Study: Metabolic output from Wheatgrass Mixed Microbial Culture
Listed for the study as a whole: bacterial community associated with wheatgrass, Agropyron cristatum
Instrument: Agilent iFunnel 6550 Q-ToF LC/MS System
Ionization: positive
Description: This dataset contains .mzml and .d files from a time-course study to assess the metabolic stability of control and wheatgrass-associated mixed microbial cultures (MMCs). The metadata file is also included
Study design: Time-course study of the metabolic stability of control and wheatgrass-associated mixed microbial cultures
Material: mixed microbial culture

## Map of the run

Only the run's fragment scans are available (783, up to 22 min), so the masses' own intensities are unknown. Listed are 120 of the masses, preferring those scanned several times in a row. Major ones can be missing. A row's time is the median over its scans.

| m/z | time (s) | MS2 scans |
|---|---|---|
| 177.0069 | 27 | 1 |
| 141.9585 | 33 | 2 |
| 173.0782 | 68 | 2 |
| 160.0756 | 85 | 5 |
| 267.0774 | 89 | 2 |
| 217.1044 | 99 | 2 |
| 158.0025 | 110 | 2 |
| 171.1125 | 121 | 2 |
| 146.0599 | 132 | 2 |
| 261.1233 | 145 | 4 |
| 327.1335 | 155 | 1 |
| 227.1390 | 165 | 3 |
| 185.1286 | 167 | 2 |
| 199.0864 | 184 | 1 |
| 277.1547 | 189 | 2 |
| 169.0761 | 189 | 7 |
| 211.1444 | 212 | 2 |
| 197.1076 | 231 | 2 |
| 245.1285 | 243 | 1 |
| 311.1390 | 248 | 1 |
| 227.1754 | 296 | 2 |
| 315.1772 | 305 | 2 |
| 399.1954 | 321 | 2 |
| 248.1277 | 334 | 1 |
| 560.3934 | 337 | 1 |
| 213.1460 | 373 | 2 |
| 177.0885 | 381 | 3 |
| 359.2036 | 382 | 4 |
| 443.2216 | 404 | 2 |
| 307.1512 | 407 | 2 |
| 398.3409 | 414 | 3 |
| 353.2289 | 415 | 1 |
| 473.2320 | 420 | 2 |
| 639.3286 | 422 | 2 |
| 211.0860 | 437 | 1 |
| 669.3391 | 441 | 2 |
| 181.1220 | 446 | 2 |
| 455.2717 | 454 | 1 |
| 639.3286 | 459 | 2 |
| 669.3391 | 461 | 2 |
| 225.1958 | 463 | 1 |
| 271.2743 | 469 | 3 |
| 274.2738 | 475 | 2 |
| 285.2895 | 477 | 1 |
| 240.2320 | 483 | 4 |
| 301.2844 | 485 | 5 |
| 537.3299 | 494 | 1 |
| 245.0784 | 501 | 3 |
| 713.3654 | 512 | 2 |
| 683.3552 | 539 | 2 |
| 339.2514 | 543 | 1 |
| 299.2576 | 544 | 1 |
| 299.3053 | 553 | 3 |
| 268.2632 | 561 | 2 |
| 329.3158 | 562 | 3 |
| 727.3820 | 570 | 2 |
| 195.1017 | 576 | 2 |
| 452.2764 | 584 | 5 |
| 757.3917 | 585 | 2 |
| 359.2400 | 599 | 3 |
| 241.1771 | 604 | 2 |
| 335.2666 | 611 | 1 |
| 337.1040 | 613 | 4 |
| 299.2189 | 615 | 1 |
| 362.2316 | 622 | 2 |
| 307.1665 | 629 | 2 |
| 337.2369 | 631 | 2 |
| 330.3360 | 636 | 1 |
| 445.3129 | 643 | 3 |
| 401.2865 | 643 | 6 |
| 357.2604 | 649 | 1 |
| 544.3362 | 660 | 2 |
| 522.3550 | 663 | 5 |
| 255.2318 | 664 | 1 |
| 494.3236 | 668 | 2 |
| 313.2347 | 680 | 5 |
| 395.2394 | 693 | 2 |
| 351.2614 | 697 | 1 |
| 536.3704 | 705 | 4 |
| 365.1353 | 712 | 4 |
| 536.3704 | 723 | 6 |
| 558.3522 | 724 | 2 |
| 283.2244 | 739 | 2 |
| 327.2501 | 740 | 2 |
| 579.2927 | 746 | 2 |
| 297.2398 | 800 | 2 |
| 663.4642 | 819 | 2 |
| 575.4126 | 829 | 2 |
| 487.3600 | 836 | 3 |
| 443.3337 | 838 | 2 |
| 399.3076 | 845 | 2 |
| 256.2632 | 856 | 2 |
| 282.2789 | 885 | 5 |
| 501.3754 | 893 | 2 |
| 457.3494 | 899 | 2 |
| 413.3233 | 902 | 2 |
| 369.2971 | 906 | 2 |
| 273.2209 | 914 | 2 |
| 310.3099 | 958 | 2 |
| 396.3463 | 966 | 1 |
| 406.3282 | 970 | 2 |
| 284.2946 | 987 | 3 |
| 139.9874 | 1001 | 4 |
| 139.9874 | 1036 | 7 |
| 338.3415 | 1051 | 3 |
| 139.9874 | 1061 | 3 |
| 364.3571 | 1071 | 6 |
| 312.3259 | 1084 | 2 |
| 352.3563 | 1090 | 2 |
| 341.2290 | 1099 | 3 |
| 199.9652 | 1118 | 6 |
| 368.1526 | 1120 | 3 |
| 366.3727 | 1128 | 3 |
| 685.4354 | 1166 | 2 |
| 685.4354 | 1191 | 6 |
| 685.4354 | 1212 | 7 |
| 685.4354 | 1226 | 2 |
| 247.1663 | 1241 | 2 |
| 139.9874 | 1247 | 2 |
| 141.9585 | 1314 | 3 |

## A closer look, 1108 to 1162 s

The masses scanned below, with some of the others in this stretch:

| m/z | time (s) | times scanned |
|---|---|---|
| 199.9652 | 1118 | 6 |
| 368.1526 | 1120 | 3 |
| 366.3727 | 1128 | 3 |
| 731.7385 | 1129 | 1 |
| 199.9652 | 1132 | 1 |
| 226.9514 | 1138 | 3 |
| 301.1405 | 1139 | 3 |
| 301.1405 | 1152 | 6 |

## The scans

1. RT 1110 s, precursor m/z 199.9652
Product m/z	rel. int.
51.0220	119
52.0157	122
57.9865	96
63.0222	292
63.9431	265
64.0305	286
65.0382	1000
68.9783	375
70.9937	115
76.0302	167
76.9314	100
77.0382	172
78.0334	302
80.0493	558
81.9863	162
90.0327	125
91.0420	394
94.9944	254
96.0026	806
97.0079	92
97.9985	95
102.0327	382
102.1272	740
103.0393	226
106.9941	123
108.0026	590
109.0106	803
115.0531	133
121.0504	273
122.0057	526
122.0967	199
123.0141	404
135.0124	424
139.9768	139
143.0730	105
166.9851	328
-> C7H6NS3+; most likely C7H5NS3 as [M+H]+. No structure assigned. Estimated probability 0.82.
Peaks:
- 166.9851 = C7H5NS2+•
- 123.0141 = C6H5NS+•
- 122.0057 = C6H4NS+ (loss of CH2S2)
- 109.0106 = C6H5S+ (loss of CHNS2)
- 108.0026 = C6H4S+•
- 102.0327 = C7H4N+ (loss of H2S3)
- 96.0026 = C5H4S+•
- 94.9944 = C5H3S+ (loss of C2H3NS2)
- 91.0420 = C6H5N+•
- 81.9863 = C4H2S+•
- 78.0334 = C5H4N+ (loss of C2H2S3)
- 77.0382 = C6H5+ (loss of CHNS3)
- 76.0302 = C6H4+•
- 68.9783 = C3HS+ (loss of C4H5NS2)
- 65.0382 = C5H5+ (loss of C2HNS3)
- 64.0305 = C5H4+•
- 63.0222 = C5H3+ (loss of C2H3NS3)
- 51.0220 = C4H3+ (loss of C3H3NS3)
Ranked candidates for C7H5NS3 [M+H]+:
- 2-(disulfanyl)-1,3-benzothiazole, SSc1nc2ccccc2s1, p=0.49
- not listed, p=0.51

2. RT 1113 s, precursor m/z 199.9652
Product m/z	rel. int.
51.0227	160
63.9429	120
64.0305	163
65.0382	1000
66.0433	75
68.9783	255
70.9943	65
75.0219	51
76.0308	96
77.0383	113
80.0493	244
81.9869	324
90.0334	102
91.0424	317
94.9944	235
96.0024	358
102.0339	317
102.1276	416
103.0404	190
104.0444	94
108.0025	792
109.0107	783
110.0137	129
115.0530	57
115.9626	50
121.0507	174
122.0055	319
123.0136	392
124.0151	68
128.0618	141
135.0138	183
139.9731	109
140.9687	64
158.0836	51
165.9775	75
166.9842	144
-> C7H6NS3+; most likely C7H5NS3 as [M+H]+. No structure assigned. Estimated probability 0.82.
Peaks:
- 165.9775 = C7H4NS2+ (loss of H2S)
- 135.0138 = C7H5NS+•
- 123.0136 = C6H5NS+•
- 122.0055 = C6H4NS+ (loss of CH2S2)
- 115.9626 = C3H2NS2+ (loss of C4H4S)
- 109.0107 = C6H5S+ (loss of CHNS2)
- 108.0025 = C6H4S+•
- 102.0339 = C7H4N+ (loss of H2S3)
- 96.0024 = C5H4S+•
- 94.9944 = C5H3S+ (loss of C2H3NS2)
- 91.0424 = C6H5N+•
- 90.0334 = C6H4N+ (loss of CH2S3)
- 81.9869 = C4H2S+•
- 77.0383 = C6H5+ (loss of CHNS3)
- 70.9943 = C3H3S+ (loss of C4H3NS2)
- 68.9783 = C3HS+ (loss of C4H5NS2)
- 65.0382 = C5H5+ (loss of C2HNS3)
- 64.0305 = C5H4+•
- 51.0227 = C4H3+ (loss of C3H3NS3)
Ranked candidates for C7H5NS3 [M+H]+:
- 2-(disulfanyl)-1,3-benzothiazole, SSc1nc2ccccc2s1, p=0.49
- not listed, p=0.51

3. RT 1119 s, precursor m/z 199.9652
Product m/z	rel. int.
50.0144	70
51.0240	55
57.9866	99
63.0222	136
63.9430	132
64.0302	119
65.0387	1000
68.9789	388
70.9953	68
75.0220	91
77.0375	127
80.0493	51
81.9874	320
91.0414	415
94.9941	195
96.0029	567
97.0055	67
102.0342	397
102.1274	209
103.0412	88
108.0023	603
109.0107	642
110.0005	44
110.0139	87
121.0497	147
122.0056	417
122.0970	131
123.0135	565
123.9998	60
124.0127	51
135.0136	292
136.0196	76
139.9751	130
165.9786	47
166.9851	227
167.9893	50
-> C7H6NS3+; most likely C7H5NS3 as [M+H]+. No structure assigned. Estimated probability 0.82.
Peaks:
- 166.9851 = C7H5NS2+•
- 165.9786 = C7H4NS2+ (loss of H2S)
- 139.9751 = C6H4S2+•
- 135.0136 = C7H5NS+•
- 123.0135 = C6H5NS+•
- 122.0056 = C6H4NS+ (loss of CH2S2)
- 109.0107 = C6H5S+ (loss of CHNS2)
- 108.0023 = C6H4S+•
- 102.0342 = C7H4N+ (loss of H2S3)
- 96.0029 = C5H4S+•
- 94.9941 = C5H3S+ (loss of C2H3NS2)
- 91.0414 = C6H5N+•
- 81.9874 = C4H2S+•
- 77.0375 = C6H5+ (loss of CHNS3)
- 70.9953 = C3H3S+ (loss of C4H3NS2)
- 68.9789 = C3HS+ (loss of C4H5NS2)
- 65.0387 = C5H5+ (loss of C2HNS3)
- 64.0302 = C5H4+•
- 63.0222 = C5H3+ (loss of C2H3NS3)
Ranked candidates for C7H5NS3 [M+H]+:
- 2-(disulfanyl)-1,3-benzothiazole, SSc1nc2ccccc2s1, p=0.49
- not listed, p=0.51

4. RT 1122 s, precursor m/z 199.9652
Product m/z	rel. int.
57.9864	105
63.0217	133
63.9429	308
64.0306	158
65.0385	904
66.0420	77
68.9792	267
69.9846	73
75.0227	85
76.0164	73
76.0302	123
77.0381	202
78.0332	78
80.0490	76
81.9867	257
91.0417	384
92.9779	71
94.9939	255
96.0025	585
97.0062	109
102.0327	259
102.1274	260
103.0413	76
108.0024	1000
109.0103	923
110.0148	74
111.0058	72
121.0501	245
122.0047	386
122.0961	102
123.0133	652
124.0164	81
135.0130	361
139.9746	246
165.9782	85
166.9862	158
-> C7H6NS3+; most likely C7H5NS3 as [M+H]+. No structure assigned. Estimated probability 0.83.
Peaks:
- 166.9862 = C7H5NS2+•
- 165.9782 = C7H4NS2+ (loss of H2S)
- 139.9746 = C6H4S2+•
- 135.0130 = C7H5NS+•
- 123.0133 = C6H5NS+•
- 109.0103 = C6H5S+ (loss of CHNS2)
- 108.0024 = C6H4S+•
- 102.0327 = C7H4N+ (loss of H2S3)
- 96.0025 = C5H4S+•
- 94.9939 = C5H3S+ (loss of C2H3NS2)
- 91.0417 = C6H5N+•
- 81.9867 = C4H2S+•
- 78.0332 = C5H4N+ (loss of C2H2S3)
- 77.0381 = C6H5+ (loss of CHNS3)
- 76.0302 = C6H4+•
- 68.9792 = C3HS+ (loss of C4H5NS2)
- 65.0385 = C5H5+ (loss of C2HNS3)
- 64.0306 = C5H4+•
Ranked candidates for C7H5NS3 [M+H]+:
- 2-(disulfanyl)-1,3-benzothiazole, SSc1nc2ccccc2s1, p=0.49
- not listed, p=0.51

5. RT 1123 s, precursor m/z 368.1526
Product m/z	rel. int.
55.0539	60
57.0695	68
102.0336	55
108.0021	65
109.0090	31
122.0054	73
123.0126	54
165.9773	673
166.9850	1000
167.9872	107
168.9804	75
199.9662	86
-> Small ions: 102.0336 C7H4N+, 57.0695 C4H9+, 55.0539 C4H7+. Ranked ion formulas (unconfirmed): C18H26NO5S+, score 0.47. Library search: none.

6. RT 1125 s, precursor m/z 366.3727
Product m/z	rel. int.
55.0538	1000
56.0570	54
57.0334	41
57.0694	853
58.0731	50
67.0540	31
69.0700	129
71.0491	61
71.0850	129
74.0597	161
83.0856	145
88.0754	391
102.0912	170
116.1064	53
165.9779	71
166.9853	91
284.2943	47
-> C24H48NO+; most likely C24H47NO as [M+H]+. No structure assigned. This scan alone may not settle the call. Estimated probability 0.72.
Peaks:
- 284.2943 = C18H38NO+ (loss of C6H10)
- 116.1064 = C6H14NO+
- 102.0912 = C5H12NO+
- 88.0754 = C4H10NO+
- 83.0856 = C6H11+
- 74.0597 = C3H8NO+
- 71.0850 = C5H11+
- 71.0491 = C4H7O+
- 69.0700 = C5H9+
- 57.0694 = C4H9+
- 57.0334 = C3H5O+
- 55.0538 = C4H7+
Ranked candidates for C24H47NO [M+H]+:
- N-cyclohexyloctadecanamide, CCCCCCCCCCCCCCCCCC(=O)NC1CCCCC1, p=0.09
- not listed, p=0.91

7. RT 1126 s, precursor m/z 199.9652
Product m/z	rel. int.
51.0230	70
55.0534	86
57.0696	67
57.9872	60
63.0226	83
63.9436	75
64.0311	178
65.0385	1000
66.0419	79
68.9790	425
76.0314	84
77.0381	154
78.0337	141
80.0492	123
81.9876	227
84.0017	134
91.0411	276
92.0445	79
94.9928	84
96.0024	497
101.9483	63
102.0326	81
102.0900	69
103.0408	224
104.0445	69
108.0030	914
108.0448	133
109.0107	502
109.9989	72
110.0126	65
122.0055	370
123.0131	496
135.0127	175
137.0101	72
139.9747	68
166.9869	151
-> C7H6NS3+; most likely C7H5NS3 as [M+H]+. No structure assigned. Estimated probability 0.81.
Peaks:
- 135.0127 = C7H5NS+•
- 123.0131 = C6H5NS+•
- 122.0055 = C6H4NS+ (loss of CH2S2)
- 109.0107 = C6H5S+ (loss of CHNS2)
- 108.0030 = C6H4S+•
- 103.0408 = C7H5N+•
- 96.0024 = C5H4S+•
- 91.0411 = C6H5N+•
- 81.9876 = C4H2S+•
- 78.0337 = C5H4N+ (loss of C2H2S3)
- 77.0381 = C6H5+ (loss of CHNS3)
- 68.9790 = C3HS+ (loss of C4H5NS2)
- 65.0385 = C5H5+ (loss of C2HNS3)
- 64.0311 = C5H4+•
- 63.0226 = C5H3+ (loss of C2H3NS3)
- 51.0230 = C4H3+ (loss of C3H3NS3)
Ranked candidates for C7H5NS3 [M+H]+:
- 2-(disulfanyl)-1,3-benzothiazole, SSc1nc2ccccc2s1, p=0.49
- not listed, p=0.51

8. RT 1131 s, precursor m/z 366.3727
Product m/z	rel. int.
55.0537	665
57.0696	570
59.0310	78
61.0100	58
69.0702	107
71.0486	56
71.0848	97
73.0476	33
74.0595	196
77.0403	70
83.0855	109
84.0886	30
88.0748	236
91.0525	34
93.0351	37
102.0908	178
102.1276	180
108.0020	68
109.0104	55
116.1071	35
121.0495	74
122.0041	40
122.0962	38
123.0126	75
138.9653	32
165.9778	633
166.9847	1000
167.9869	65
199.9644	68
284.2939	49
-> C24H48NO+; most likely C24H47NO as [M+H]+. No structure assigned. Estimated probability 0.78.
Peaks:
- 284.2939 = C18H38NO+ (loss of C6H10)
- 102.1276 = C6H16N+
- 102.0908 = C5H12NO+
- 88.0748 = C4H10NO+
- 83.0855 = C6H11+
- 74.0595 = C3H8NO+
- 71.0848 = C5H11+
- 71.0486 = C4H7O+
- 69.0702 = C5H9+
- 57.0696 = C4H9+
- 55.0537 = C4H7+
Ranked candidates for C24H47NO [M+H]+:
- N-cyclohexyloctadecanamide, CCCCCCCCCCCCCCCCCC(=O)NC1CCCCC1, p=0.12
- not listed, p=0.88

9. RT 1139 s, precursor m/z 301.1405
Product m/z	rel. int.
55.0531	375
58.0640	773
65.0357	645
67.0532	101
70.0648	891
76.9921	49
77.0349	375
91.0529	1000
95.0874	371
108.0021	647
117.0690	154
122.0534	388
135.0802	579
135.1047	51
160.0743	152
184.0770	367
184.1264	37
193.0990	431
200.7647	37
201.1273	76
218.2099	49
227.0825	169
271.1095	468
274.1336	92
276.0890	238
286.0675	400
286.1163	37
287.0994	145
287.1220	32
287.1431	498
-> Small ions: 135.0802 C9H11O+, 70.0648 C4H8N+. Often a marker: 70.0648 (proline immonium); isomers are possible. No confident formula. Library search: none.

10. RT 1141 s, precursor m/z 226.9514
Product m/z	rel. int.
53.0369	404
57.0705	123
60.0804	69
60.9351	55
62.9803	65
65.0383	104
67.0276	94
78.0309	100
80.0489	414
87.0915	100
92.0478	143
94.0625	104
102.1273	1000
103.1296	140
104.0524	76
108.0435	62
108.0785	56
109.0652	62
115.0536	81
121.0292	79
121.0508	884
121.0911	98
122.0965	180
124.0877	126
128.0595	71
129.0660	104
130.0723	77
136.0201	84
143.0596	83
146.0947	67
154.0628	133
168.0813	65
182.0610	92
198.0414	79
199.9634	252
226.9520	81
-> No confident formula. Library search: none.

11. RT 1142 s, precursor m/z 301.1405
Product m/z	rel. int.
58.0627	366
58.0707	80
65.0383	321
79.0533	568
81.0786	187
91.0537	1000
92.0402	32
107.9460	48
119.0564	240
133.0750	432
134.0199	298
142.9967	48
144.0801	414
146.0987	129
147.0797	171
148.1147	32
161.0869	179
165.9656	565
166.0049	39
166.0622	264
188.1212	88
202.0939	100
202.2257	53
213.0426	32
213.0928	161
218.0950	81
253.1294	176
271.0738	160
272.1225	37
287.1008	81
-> Ion formula probably C16H22NaO4+. This scan alone may not settle the call. Much of the strong signal is not assigned to this ion.

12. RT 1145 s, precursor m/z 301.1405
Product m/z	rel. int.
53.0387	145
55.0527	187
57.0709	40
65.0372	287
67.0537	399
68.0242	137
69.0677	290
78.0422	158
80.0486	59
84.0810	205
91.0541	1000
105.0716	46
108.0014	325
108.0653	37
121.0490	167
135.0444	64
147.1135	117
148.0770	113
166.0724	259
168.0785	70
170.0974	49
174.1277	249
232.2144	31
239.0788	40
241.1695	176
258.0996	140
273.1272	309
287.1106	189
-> Small ions: 166.0724 C6H8N5O+, 91.0541 C7H7+, 84.0810 C5H10N+, 68.0242 C2H2N3+, 67.0537 C5H7+, 53.0387 C4H5+. Often a marker: 91.0541 (benzyl or tropylium), 84.0810 (lysine or pipecolate immonium); isomers are possible. No confident formula. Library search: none.

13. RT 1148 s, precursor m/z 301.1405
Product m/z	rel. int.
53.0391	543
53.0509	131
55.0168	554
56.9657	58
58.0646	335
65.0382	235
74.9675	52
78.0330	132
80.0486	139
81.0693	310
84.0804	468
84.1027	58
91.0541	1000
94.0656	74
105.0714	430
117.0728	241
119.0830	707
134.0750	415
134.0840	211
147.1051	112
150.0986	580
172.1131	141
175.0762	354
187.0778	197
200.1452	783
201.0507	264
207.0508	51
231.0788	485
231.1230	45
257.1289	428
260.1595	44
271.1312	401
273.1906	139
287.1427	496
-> Small ions: 91.0541 C7H7+, 84.0804 C5H10N+, 81.0693 C6H9+, 65.0382 C5H5+, 58.0646 C3H8N+. Often a marker: 91.0541 (benzyl or tropylium), 84.0804 (lysine or pipecolate immonium); isomers are possible. No confident formula. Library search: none.

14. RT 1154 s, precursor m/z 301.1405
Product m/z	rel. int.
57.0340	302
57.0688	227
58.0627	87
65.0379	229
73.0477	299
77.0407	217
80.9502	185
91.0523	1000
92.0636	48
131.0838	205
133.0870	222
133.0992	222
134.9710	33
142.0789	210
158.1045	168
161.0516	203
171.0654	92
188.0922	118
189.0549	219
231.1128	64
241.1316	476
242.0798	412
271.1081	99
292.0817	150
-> Ion formula probably C16H22NaO4+.

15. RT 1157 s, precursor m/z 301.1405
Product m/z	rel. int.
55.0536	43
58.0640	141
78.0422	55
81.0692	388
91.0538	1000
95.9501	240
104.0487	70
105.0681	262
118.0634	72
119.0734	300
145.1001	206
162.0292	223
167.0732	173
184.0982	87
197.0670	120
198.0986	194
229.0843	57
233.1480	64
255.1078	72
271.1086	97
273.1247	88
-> Ion formula probably C16H22NaO4+. This scan alone may not settle the call. Estimated probability 0.89.
Peaks:
- 162.0292 = C7H7NaO3+•
- 145.1001 = C11H13+ (loss of C5H9NaO4)
- 91.0538 = C7H7+
- 81.0692 = C6H9+
- 55.0536 = C4H7+

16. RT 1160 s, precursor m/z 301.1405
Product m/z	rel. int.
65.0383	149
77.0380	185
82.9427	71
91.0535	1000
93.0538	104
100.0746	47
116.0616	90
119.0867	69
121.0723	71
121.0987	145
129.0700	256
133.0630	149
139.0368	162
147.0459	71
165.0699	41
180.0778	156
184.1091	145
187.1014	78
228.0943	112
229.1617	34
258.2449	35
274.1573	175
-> Ion formula probably C16H22NaO4+. This scan alone may not settle the call. Estimated probability 0.81.
Peaks:
- 180.0778 = C10H12O3+•
- 165.0699 = C13H9+
- 139.0368 = C5H8NaO3+ (loss of C11H14O)
- 133.0630 = C7H10NaO+ (loss of C9H12O3)
- 129.0700 = C10H9+ (loss of C6H13NaO4)
- 93.0538 = C3H9O3+
- 91.0535 = C7H7+
- 77.0380 = C6H5+
- 65.0383 = C5H5+

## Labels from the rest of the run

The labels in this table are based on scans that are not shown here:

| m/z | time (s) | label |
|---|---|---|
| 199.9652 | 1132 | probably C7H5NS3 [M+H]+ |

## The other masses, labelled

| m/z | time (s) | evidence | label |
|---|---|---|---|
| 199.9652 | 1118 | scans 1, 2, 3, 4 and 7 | probably C7H5NS3 [M+H]+ |
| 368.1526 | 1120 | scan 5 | unassigned |
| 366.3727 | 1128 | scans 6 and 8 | probably C24H47NO [M+H]+ |
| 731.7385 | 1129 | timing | probably [2M+H]+ of the molecule that gives 366.3727 (C24H47NO) |
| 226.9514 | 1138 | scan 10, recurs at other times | unassigned (perhaps background, or a peak's tail) |
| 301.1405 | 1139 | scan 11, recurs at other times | tentatively C16H22NaO4+ (the spectrum may be mixed) (perhaps background, or a peak's tail) |
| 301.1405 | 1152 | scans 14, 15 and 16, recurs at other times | tentatively C16H22NaO4+ (perhaps background, or a peak's tail) |

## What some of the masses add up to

- At 1128 s, 2 masses probably come from one molecule, C24H47NO: 366.3727 [M+H]+ and 731.7385 [2M+H]+.